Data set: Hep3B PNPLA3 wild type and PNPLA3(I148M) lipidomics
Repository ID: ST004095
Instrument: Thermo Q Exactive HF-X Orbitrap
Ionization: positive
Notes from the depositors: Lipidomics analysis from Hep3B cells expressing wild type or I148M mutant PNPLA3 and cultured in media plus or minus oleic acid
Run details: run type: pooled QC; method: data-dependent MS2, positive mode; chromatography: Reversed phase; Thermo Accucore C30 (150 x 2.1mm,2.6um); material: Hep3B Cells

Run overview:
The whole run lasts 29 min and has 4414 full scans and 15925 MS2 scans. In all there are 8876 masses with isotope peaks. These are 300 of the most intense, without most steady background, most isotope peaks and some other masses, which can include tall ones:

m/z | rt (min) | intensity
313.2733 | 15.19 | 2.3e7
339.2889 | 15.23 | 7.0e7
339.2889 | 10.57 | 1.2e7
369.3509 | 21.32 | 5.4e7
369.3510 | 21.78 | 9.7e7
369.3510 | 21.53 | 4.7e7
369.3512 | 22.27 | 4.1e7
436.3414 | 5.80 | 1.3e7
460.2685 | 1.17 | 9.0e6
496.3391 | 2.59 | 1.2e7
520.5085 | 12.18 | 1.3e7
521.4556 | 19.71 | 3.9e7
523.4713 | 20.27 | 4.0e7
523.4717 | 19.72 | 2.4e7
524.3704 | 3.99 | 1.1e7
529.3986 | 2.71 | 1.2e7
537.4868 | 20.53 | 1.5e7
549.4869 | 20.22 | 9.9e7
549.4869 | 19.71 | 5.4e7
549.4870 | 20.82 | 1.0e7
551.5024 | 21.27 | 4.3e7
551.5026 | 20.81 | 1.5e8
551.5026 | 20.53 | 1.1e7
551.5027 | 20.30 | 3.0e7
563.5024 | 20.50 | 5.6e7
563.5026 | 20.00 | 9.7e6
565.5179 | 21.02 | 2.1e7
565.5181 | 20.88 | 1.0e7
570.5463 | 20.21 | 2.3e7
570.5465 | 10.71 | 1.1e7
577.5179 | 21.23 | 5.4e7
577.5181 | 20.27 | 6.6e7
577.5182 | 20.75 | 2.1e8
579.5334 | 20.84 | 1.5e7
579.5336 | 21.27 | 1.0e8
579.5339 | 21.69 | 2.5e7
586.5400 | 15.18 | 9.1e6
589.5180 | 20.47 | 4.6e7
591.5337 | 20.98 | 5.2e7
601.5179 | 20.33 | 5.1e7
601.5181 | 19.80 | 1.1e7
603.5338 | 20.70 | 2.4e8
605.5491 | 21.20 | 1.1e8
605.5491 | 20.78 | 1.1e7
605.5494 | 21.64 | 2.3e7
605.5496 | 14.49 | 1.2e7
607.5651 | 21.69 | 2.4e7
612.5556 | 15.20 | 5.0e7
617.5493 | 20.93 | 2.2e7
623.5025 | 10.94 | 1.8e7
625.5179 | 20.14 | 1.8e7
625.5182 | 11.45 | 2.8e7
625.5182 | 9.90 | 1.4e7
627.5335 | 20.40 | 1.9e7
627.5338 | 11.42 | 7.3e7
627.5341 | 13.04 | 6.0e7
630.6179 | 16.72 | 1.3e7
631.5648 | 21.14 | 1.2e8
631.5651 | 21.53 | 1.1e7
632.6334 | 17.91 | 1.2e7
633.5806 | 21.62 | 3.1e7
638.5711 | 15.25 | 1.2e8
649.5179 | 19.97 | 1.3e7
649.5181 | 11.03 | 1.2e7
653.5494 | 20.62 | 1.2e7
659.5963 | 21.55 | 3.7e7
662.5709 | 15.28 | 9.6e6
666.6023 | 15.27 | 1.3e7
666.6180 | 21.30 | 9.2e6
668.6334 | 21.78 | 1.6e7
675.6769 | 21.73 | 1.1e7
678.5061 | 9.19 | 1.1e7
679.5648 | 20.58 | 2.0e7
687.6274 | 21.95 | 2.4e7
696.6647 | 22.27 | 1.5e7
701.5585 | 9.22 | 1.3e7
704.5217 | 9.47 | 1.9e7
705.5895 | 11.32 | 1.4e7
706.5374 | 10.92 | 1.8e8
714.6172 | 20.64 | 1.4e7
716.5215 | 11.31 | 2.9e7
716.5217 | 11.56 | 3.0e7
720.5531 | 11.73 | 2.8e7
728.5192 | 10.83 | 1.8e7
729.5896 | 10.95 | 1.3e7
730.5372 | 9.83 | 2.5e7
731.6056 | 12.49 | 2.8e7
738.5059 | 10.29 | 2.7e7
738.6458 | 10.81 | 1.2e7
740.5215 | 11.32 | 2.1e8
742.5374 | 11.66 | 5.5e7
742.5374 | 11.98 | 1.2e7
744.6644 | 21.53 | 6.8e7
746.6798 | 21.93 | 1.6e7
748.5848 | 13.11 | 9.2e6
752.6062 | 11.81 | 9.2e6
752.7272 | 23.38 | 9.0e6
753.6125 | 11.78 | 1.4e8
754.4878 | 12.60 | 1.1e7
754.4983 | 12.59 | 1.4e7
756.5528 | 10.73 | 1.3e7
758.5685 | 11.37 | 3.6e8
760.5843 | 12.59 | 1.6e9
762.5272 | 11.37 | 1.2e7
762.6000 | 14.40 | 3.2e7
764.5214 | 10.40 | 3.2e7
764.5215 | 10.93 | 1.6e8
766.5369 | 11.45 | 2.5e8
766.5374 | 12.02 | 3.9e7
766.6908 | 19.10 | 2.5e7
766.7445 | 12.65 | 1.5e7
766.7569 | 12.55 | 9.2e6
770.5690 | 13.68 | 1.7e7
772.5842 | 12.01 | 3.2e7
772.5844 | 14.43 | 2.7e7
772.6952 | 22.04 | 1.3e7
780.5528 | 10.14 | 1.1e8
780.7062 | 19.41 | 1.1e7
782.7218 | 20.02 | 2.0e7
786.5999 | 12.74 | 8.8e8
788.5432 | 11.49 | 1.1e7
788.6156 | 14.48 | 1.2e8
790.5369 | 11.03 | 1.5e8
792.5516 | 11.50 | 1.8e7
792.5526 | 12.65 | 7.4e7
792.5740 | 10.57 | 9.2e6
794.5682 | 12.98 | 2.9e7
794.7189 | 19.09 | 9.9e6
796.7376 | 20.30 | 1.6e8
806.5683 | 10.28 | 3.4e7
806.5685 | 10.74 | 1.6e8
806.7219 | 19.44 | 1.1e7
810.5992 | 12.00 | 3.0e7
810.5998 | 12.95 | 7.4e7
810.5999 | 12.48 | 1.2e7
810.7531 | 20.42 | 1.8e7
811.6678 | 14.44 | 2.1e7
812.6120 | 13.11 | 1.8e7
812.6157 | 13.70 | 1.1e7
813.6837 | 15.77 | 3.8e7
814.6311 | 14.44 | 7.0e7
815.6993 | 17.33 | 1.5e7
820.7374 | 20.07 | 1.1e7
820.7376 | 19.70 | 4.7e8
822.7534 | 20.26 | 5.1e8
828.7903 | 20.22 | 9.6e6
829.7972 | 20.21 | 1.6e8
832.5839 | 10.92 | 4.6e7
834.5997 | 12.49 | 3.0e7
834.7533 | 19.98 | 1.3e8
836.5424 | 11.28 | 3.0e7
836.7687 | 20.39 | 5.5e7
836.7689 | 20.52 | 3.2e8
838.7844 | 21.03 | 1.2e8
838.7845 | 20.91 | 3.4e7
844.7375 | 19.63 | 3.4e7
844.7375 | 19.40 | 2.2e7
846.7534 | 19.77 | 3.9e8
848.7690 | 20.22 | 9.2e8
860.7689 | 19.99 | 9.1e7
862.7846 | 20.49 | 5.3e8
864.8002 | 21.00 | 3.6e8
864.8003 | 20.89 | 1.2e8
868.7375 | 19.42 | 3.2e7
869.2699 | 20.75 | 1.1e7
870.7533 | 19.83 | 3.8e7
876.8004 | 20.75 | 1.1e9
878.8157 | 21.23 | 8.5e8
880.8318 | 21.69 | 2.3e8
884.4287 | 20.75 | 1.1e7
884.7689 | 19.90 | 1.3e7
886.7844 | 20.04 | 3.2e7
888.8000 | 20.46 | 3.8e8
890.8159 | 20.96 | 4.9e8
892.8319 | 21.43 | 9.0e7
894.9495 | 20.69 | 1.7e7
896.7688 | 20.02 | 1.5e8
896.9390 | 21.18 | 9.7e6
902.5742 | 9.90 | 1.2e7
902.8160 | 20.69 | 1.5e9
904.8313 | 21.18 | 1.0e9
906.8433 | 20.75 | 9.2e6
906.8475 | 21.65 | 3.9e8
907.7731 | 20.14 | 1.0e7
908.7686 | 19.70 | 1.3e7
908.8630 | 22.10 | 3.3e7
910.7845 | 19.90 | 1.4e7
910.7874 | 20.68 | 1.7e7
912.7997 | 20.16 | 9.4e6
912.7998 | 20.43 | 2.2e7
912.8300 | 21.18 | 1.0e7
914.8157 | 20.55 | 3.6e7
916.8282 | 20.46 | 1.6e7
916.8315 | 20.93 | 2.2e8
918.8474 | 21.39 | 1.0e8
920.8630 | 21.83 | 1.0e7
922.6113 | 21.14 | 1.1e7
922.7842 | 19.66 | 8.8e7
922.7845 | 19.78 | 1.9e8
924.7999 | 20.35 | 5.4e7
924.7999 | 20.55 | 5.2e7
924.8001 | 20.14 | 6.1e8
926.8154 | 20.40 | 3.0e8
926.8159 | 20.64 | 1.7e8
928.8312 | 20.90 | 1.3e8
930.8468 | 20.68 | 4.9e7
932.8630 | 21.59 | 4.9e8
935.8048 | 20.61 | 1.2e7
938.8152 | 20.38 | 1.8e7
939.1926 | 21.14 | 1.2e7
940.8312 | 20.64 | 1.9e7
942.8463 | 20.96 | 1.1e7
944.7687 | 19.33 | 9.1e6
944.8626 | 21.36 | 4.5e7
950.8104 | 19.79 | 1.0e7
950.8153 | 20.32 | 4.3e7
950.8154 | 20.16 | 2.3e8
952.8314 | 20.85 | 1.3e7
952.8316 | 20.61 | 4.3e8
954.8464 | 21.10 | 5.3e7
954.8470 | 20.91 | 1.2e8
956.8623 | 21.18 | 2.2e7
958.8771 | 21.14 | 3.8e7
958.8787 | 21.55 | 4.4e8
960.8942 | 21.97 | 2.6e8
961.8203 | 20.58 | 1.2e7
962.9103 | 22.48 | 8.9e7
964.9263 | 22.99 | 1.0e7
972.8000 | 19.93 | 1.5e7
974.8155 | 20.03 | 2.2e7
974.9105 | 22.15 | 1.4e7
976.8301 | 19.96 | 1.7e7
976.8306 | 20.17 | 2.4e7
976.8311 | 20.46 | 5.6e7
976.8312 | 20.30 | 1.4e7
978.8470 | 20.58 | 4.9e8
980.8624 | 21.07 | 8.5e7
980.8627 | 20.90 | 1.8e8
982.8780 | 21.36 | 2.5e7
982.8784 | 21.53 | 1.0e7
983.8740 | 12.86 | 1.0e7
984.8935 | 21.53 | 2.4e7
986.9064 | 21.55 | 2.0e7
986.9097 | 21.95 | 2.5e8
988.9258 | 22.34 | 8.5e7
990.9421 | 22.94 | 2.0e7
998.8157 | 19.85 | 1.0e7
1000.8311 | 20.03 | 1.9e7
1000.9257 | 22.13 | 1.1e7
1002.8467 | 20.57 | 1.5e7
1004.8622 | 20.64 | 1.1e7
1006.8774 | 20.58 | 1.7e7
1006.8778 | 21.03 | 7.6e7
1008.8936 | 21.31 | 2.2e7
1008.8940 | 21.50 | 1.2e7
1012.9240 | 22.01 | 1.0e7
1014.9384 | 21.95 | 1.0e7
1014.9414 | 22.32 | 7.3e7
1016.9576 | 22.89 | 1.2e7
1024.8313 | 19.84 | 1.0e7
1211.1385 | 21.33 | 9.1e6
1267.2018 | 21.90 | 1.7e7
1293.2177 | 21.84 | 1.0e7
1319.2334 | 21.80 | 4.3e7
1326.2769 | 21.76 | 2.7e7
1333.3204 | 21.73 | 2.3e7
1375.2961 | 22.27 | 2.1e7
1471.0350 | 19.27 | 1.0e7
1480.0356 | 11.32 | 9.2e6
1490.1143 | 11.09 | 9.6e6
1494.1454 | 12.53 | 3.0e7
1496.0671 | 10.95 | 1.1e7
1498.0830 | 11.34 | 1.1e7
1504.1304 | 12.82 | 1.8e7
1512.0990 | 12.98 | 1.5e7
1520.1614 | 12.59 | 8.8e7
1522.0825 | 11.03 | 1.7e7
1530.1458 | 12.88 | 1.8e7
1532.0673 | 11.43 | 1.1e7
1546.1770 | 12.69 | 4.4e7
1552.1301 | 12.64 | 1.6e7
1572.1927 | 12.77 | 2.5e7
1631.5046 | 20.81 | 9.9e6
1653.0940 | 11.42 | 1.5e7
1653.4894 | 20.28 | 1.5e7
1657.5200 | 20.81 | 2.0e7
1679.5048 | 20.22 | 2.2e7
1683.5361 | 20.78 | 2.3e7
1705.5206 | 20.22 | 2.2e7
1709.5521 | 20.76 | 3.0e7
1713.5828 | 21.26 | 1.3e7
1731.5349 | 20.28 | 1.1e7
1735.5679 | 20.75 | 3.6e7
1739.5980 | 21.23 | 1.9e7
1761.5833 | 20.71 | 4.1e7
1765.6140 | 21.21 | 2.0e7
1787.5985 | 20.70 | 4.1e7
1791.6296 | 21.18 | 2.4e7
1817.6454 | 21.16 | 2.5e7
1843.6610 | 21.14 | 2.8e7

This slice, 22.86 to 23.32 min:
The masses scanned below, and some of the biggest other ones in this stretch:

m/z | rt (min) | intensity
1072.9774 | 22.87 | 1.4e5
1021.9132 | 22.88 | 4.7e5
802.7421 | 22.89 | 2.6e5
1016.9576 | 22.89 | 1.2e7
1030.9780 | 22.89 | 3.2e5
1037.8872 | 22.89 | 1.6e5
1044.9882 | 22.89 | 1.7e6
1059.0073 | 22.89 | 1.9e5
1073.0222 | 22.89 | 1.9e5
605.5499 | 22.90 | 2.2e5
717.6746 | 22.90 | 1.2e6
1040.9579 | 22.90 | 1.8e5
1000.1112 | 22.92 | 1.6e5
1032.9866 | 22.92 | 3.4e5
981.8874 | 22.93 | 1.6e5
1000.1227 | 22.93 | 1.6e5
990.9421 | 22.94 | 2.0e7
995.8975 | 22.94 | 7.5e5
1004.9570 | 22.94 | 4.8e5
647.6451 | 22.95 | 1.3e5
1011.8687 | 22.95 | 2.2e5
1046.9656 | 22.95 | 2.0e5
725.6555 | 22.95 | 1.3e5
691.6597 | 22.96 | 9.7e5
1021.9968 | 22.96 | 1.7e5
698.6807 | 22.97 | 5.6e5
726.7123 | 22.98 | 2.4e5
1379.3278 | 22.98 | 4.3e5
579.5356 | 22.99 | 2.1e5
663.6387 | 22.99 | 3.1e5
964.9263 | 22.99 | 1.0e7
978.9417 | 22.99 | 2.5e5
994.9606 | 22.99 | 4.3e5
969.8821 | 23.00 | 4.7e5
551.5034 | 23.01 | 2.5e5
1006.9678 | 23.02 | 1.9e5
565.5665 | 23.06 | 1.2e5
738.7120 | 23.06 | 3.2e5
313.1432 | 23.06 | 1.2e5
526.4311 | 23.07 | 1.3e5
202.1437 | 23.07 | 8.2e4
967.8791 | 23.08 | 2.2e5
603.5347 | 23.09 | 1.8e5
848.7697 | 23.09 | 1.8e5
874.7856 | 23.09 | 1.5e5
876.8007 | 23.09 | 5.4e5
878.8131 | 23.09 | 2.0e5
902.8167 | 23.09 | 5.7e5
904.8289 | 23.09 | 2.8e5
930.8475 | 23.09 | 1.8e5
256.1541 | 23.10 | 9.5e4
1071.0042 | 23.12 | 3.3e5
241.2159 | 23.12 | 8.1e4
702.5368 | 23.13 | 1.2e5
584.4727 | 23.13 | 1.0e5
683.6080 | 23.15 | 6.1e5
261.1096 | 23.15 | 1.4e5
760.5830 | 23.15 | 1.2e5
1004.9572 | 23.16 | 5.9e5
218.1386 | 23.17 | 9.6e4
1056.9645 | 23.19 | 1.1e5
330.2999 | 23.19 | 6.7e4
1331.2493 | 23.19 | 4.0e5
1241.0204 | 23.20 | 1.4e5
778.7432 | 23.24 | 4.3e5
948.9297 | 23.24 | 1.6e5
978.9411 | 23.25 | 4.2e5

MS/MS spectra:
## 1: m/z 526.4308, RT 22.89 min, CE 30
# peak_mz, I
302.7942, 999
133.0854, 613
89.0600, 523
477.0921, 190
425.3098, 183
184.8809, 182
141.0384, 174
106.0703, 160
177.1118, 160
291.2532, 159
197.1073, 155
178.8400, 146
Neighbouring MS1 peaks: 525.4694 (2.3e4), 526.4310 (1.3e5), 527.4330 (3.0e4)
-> Tentative composition C27H60NO8+. The call may need more than this one scan. Much of the strong signal is not assigned to this ion.

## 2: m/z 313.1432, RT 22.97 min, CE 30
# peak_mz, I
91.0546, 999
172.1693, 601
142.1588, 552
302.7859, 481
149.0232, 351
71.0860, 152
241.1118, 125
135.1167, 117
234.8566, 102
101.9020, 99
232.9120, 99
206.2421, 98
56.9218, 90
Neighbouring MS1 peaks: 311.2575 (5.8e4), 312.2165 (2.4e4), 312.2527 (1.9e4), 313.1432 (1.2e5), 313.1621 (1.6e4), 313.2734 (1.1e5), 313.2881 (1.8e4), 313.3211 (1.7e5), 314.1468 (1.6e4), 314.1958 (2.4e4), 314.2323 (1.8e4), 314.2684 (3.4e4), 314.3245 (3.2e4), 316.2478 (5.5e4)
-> Composition C19H21O4+; not identified further. A better scan would help confirm this. The spectrum may be mixed.

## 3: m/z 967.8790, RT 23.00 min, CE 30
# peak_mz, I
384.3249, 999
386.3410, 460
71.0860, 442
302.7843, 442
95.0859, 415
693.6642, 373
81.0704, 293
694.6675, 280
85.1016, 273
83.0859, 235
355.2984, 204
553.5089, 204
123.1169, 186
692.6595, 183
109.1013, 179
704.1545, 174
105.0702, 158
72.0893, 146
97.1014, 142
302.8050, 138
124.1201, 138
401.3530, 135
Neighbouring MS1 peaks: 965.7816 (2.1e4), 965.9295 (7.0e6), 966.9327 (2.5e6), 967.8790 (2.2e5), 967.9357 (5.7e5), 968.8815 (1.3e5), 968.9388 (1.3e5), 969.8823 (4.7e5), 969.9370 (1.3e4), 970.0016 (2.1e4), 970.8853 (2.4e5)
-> Unassigned. The spectrum may be mixed.

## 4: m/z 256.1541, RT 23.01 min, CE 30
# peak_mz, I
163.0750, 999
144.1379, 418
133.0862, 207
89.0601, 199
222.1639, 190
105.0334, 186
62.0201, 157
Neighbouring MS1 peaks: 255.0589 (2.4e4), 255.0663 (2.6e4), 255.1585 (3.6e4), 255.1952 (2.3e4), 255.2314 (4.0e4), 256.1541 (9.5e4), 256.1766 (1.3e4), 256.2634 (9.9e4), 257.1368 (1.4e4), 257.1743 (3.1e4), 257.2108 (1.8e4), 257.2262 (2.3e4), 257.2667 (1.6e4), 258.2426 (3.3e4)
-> Composition C13H22NO4+; not identified further. Confidence 0.92.
Peak formulas, by exact mass:
- 89.0601 C4H9O2+
- 105.0334 C7H5O+
- 133.0862 C6H13O3+
- 163.0750 C10H11O2+

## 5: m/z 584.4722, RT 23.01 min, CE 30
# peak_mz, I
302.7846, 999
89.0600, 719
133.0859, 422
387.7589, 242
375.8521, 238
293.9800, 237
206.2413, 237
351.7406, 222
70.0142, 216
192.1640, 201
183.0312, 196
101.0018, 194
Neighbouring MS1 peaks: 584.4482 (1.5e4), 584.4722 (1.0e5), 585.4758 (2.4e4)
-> Likely formula C30H62O9 ([M+NH4]+, ion C30H66NO9+). Much of the strong signal is not assigned to this ion.

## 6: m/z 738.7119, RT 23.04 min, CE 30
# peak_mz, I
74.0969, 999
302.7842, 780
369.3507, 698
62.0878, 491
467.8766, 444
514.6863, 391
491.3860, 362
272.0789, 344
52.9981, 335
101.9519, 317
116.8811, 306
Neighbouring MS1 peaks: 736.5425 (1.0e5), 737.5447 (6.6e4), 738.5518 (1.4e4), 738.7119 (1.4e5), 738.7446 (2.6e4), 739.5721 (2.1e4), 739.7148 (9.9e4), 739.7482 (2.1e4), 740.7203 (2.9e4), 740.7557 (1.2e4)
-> Formula only (level 4): ion C50H92NO2+; adduct uncertain.
Peak formulas, by exact mass:
- 74.0969 C4H12N+

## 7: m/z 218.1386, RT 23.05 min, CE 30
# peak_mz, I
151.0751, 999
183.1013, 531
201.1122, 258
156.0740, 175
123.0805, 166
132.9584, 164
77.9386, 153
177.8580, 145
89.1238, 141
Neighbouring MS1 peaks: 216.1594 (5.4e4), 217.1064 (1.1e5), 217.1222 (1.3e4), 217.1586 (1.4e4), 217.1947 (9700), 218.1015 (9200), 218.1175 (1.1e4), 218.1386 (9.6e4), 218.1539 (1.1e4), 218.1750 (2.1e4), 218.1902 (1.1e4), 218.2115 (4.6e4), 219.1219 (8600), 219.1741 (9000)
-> Composition C10H20NO4+; not identified further. Confidence 0.99.
Peak formulas, by exact mass:
- 123.0805 C8H11O+
- 151.0751 C9H11O2+
- 183.1013 C10H15O3+ (H2O + NH3 lost)
- 201.1122 C10H17O4+ (NH3 lost)

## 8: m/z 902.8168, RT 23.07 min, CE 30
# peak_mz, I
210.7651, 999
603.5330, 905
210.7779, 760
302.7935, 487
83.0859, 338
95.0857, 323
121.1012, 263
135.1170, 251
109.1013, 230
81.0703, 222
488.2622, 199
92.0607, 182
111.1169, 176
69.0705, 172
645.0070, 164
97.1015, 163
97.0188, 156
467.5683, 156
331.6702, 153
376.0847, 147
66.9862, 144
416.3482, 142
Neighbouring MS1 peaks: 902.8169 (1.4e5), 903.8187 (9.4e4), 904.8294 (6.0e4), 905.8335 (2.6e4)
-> Level 3: TG 54:3 | C57H104O6 | [M+NH4]+.
Peak formulas, by exact mass:
- 69.0705 C5H9+
- 81.0703 C6H9+
- 83.0859 C6H11+
- 95.0857 C7H11+
- 97.1015 C7H13+
- 109.1013 C8H13+
- 111.1169 C8H15+
- 121.1012 C9H13+
- 135.1170 C10H15+

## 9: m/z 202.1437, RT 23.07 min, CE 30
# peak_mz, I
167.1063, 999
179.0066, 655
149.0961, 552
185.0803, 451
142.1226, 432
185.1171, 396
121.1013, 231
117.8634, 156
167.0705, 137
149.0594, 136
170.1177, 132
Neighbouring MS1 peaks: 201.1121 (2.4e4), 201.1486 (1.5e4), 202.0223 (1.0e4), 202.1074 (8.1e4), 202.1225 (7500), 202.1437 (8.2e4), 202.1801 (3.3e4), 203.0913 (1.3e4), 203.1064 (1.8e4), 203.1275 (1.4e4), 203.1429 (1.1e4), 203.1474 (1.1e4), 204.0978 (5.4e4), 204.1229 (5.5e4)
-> Composition C10H20NO3+; not identified further. Confidence 0.98.
Peak formulas, by exact mass:
- 121.1013 C9H13+
- 149.0961 C10H13O+ (2 H2O + NH3 lost)
- 167.1063 C10H15O2+ (H2O + NH3 lost)
- 170.1177 C9H16NO2+ (CH4O lost)
- 185.1171 C10H17O3+ (NH3 lost)

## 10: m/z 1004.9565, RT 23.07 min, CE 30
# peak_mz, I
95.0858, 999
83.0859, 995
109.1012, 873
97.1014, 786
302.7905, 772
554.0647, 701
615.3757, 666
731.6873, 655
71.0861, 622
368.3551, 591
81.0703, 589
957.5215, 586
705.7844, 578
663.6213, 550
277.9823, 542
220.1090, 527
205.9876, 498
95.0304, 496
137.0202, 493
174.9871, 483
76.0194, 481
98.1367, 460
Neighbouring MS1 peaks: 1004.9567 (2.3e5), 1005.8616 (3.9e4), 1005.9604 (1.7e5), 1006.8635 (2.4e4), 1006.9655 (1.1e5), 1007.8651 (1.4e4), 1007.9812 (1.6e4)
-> Tentative composition C64H126NO6+.

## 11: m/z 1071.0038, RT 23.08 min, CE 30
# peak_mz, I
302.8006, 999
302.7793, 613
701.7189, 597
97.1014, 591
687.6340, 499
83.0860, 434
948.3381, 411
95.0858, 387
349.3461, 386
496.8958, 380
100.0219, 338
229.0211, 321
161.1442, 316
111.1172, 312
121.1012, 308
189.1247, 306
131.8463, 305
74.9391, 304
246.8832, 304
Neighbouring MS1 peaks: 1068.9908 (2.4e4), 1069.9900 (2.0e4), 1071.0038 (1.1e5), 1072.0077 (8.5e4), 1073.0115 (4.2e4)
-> Tentative composition C69H132NO6+. Much of the strong signal is not assigned to this ion.

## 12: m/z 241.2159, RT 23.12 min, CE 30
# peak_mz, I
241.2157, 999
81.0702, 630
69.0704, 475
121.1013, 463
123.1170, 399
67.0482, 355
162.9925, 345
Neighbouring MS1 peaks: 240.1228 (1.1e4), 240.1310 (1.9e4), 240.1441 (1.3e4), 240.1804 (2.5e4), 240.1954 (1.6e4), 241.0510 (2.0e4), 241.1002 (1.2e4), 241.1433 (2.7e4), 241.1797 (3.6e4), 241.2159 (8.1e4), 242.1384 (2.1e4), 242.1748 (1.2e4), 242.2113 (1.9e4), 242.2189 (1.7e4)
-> Composition C15H29O2+; not identified further. Confidence 0.98.
Peak formulas, by exact mass:
- 69.0704 C5H9+
- 81.0702 C6H9+
- 121.1013 C9H13+
- 123.1170 C9H15+
- 241.2157 C15H29O2+ precursor

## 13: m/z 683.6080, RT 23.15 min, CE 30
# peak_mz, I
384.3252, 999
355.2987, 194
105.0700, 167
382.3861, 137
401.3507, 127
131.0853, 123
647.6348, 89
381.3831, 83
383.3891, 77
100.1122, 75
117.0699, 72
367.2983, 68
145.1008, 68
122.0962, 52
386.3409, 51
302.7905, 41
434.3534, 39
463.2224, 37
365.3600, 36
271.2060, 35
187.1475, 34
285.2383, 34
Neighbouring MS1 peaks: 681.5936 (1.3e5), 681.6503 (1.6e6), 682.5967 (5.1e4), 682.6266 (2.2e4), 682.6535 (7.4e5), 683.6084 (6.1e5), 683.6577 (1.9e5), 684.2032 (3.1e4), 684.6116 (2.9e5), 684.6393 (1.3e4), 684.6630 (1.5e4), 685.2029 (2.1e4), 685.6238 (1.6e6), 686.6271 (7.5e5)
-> Formula candidates: C42H84O4P+ 0.13.

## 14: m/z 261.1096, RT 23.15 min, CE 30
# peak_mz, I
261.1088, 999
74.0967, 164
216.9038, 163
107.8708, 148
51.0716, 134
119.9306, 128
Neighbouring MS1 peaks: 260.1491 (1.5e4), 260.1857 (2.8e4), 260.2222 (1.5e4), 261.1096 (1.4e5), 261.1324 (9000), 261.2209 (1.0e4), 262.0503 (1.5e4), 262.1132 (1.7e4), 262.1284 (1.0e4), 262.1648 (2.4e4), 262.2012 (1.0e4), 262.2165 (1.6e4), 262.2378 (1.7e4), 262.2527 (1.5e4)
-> Composition C13H18NaO4+; not identified further. This ion alone may not settle the call.

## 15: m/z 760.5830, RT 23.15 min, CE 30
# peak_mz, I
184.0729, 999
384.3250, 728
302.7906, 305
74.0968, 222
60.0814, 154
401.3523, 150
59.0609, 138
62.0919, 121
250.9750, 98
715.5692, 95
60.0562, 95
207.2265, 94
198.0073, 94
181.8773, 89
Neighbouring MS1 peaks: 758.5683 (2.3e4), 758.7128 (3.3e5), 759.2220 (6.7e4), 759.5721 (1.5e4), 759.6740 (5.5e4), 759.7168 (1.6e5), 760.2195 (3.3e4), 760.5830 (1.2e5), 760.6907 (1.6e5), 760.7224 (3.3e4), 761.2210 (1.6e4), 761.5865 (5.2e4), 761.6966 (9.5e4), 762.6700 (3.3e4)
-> Likely formula C42H82NO8P ([M+H]+, ion C42H83NO8P+). Confidence 0.87. Likely class: Glycerophospholipids. The spectrum may be mixed.
Peak formulas, by exact mass:
- 60.0814 C3H10N+
- 74.0968 C4H12N+
- 184.0729 C5H15NO4P+

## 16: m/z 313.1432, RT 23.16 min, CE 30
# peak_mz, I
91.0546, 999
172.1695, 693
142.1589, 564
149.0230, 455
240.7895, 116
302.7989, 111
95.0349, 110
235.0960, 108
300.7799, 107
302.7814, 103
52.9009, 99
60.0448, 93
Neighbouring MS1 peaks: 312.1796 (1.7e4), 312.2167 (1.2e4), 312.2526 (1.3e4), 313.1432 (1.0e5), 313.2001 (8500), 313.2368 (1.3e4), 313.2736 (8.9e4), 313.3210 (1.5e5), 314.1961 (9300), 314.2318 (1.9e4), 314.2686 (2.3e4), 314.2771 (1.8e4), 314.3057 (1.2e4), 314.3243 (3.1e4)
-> [M+H]+ of C19H20O4; a weak lead is Benzyl butyl phthalate, CCCCOC(=O)c1ccccc1C(=O)OCc1ccccc1 or something close to it. The spectrum may be mixed.

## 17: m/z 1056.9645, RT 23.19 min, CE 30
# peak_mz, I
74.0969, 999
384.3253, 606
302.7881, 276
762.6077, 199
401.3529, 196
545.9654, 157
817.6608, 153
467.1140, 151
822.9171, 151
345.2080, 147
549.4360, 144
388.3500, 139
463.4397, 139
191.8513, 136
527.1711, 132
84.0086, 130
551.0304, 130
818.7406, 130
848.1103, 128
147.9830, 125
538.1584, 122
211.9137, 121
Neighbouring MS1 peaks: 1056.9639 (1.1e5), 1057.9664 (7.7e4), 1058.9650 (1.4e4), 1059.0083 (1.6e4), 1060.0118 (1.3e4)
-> Unassigned.

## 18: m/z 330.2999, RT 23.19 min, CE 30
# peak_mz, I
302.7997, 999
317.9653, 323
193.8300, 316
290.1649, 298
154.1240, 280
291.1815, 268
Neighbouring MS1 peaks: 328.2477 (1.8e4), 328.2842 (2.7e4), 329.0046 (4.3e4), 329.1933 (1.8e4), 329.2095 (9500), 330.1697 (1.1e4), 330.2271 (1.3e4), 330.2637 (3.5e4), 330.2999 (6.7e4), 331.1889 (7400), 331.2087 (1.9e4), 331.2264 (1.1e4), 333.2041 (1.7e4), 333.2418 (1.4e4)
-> Tentative composition C19H40NO3+. Much of the strong signal is not assigned to this ion.

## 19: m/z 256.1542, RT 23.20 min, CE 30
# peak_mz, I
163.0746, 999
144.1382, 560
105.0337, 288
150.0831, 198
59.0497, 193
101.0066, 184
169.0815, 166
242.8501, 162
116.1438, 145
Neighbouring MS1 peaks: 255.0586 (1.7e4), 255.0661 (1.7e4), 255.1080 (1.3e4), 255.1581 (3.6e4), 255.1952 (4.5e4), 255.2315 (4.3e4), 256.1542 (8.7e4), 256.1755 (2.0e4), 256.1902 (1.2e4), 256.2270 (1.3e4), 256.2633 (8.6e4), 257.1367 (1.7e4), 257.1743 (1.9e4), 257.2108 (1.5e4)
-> Composition C13H22NO4+; not identified further. This ion alone may not settle the call. The spectrum may be mixed.

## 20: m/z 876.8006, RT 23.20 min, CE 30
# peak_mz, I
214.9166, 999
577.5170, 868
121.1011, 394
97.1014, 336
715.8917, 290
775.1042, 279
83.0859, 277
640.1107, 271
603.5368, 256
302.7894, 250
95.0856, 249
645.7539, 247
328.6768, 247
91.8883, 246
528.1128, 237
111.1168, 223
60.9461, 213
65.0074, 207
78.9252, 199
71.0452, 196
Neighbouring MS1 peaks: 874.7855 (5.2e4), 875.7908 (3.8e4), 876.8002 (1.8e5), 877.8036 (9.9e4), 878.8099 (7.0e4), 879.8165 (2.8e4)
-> triacylglycerol; TG 52:2; C55H102O6; [M+NH4]+.
Peak formulas, by exact mass:
- 83.0859 C6H11+
- 95.0856 C7H11+
- 97.1014 C7H13+
- 111.1168 C8H15+
- 121.1011 C9H13+
- 603.5368 C39H71O4+

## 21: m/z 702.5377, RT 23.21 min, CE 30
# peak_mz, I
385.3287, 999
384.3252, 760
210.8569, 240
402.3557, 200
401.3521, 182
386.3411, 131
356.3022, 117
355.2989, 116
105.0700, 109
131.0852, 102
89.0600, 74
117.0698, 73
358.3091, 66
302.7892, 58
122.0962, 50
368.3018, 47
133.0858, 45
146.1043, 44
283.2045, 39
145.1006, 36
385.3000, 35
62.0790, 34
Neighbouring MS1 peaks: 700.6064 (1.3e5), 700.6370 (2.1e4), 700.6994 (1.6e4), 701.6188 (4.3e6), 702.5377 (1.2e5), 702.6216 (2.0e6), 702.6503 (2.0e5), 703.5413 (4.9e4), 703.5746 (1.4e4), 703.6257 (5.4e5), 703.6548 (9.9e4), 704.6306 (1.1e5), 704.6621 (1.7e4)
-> Unassigned. The spectrum may be mixed.

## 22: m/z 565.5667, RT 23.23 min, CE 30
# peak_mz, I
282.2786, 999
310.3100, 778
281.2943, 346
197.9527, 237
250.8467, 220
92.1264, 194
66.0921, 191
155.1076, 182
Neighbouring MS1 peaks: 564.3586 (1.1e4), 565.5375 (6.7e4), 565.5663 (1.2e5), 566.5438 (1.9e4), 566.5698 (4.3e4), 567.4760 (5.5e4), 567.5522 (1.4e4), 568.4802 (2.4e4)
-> Composition C36H73N2O2+; not identified further. A better scan would help confirm this.

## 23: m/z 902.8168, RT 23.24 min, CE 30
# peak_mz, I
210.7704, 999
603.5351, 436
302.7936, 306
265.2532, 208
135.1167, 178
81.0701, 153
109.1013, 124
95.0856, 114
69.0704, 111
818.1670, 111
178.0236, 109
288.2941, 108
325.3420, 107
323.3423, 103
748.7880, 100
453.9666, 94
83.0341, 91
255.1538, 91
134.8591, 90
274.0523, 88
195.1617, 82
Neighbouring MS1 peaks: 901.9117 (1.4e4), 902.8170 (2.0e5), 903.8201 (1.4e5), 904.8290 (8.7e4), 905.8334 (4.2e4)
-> Level 3: TG 54:3 | C57H104O6 | [M+NH4]+.
Peak formulas, by exact mass:
- 69.0704 C5H9+
- 81.0701 C6H9+
- 95.0856 C7H11+
- 109.1013 C8H13+
- 135.1167 C10H15+
- 265.2532 C18H33O+
- 603.5351 C39H71O4+

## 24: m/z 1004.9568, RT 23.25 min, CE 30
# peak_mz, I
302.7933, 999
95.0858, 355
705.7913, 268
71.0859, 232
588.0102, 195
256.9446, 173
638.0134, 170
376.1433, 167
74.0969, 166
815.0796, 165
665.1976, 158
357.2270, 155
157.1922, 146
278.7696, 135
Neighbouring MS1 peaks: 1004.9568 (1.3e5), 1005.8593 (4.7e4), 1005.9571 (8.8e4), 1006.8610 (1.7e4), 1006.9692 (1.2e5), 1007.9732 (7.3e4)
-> Tentative composition C64H126NO6+. A better scan would help confirm this. Much of the strong signal is not assigned to this ion.

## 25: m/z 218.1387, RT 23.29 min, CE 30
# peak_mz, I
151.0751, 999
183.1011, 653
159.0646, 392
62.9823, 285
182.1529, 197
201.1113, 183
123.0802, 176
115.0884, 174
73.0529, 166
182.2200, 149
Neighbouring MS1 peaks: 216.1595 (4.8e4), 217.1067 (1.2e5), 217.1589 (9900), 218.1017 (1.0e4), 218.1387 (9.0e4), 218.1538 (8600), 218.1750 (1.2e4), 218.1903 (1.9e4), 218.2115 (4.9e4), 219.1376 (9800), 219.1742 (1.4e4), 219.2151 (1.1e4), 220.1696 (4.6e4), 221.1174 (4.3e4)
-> Mass differences fit H2O + NH3 to 183.1011. The spectrum may be mixed.

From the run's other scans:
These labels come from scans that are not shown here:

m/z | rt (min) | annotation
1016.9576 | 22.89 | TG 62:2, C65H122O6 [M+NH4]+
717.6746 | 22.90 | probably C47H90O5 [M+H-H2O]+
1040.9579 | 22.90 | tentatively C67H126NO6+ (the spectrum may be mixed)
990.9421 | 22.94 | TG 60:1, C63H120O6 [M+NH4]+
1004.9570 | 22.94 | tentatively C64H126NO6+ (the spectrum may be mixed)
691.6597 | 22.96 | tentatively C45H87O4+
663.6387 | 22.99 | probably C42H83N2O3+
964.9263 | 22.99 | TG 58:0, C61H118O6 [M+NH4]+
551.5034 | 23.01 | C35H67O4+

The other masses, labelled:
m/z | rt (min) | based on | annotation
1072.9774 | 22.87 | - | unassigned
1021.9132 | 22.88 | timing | probably [M+Na]+ of the molecule that gives 1016.9576 (TG 62:2)
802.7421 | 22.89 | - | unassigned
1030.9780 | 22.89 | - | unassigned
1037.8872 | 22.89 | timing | probably [M+K]+ of the molecule that gives 1016.9576 (TG 62:2)
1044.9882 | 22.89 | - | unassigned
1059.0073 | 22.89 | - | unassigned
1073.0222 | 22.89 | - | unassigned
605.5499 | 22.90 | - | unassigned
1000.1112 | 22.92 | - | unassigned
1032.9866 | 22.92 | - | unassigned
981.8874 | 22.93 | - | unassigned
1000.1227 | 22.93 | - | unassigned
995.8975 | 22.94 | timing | probably [M+Na]+ of the molecule that gives 990.9421 (TG 60:1)
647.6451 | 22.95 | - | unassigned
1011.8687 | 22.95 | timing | probably [M+K]+ of the molecule that gives 990.9421 (TG 60:1)
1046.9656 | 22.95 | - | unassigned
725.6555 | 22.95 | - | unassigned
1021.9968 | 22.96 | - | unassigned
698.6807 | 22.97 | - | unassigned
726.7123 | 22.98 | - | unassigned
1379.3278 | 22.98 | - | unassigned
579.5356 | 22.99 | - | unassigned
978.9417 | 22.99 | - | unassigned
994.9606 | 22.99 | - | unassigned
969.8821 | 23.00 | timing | probably [M+Na]+ of the molecule that gives 964.9263 (TG 58:0)
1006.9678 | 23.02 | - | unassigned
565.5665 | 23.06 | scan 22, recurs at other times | probably C36H73N2O2+ (perhaps background, or a peak's tail)
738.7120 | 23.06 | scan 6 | C50H92NO2+
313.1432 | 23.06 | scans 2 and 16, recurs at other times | tentatively Benzyl butyl phthalate or an isomer, C19H20O4 [M+H]+ (the spectrum may be mixed), usually a lab contaminant (perhaps background, or a peak's tail)
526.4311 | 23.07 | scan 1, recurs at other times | tentatively C27H60NO8+ (the spectrum may be mixed) (perhaps background, or a peak's tail)
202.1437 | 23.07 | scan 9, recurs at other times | C10H20NO3+ (perhaps background, or a peak's tail)
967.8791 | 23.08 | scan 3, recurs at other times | unassigned (perhaps background, or a peak's tail)
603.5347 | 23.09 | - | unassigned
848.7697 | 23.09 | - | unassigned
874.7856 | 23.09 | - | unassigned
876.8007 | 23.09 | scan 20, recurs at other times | TG 52:2, C55H102O6 [M+NH4]+ (perhaps background, or a peak's tail)
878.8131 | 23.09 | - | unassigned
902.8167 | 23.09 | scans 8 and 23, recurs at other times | TG 54:3, C57H104O6 [M+NH4]+ (perhaps background, or a peak's tail)
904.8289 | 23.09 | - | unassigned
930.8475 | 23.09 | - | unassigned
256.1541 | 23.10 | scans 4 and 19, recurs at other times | C13H22NO4+ (perhaps background, or a peak's tail)
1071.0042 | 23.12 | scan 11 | tentatively C69H132NO6+ (the spectrum may be mixed)
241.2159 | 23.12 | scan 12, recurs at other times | C15H29O2+ (perhaps background, or a peak's tail)
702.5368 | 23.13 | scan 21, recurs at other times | unassigned (perhaps background, or a peak's tail)
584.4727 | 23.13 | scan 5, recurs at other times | probably C30H62O9 [M+NH4]+ (the spectrum may be mixed) (perhaps background, or a peak's tail)
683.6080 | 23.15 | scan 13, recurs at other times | unassigned (perhaps background, or a peak's tail)
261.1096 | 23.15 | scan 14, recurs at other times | probably C13H18NaO4+ (perhaps background, or a peak's tail)
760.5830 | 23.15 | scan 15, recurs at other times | probably C42H82NO8P [M+H]+ (the spectrum may be mixed) (perhaps background, or a peak's tail)
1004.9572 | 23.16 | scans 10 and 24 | tentatively C64H126NO6+
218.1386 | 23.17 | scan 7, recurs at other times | C10H20NO4+ (perhaps background, or a peak's tail)
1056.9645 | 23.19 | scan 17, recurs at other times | unassigned (perhaps background, or a peak's tail)
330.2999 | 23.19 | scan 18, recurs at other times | tentatively C19H40NO3+ (the spectrum may be mixed) (perhaps background, or a peak's tail)
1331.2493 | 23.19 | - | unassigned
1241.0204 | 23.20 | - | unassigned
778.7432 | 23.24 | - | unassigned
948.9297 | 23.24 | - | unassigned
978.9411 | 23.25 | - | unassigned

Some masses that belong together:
- At 22.89 min, 3 masses probably come from one molecule, TG 62:2 (C65H122O6): 1016.9576 [M+NH4]+, 1021.9132 [M+Na]+ and 1037.8872 [M+K]+.
- At 22.94 min, 3 masses probably come from one molecule, TG 60:1 (C63H120O6): 990.9421 [M+NH4]+, 995.8975 [M+Na]+ and 1011.8687 [M+K]+.
- At 22.99 min, 2 masses probably come from one molecule, TG 58:0 (C61H118O6): 964.9263 [M+NH4]+ and 969.8821 [M+Na]+.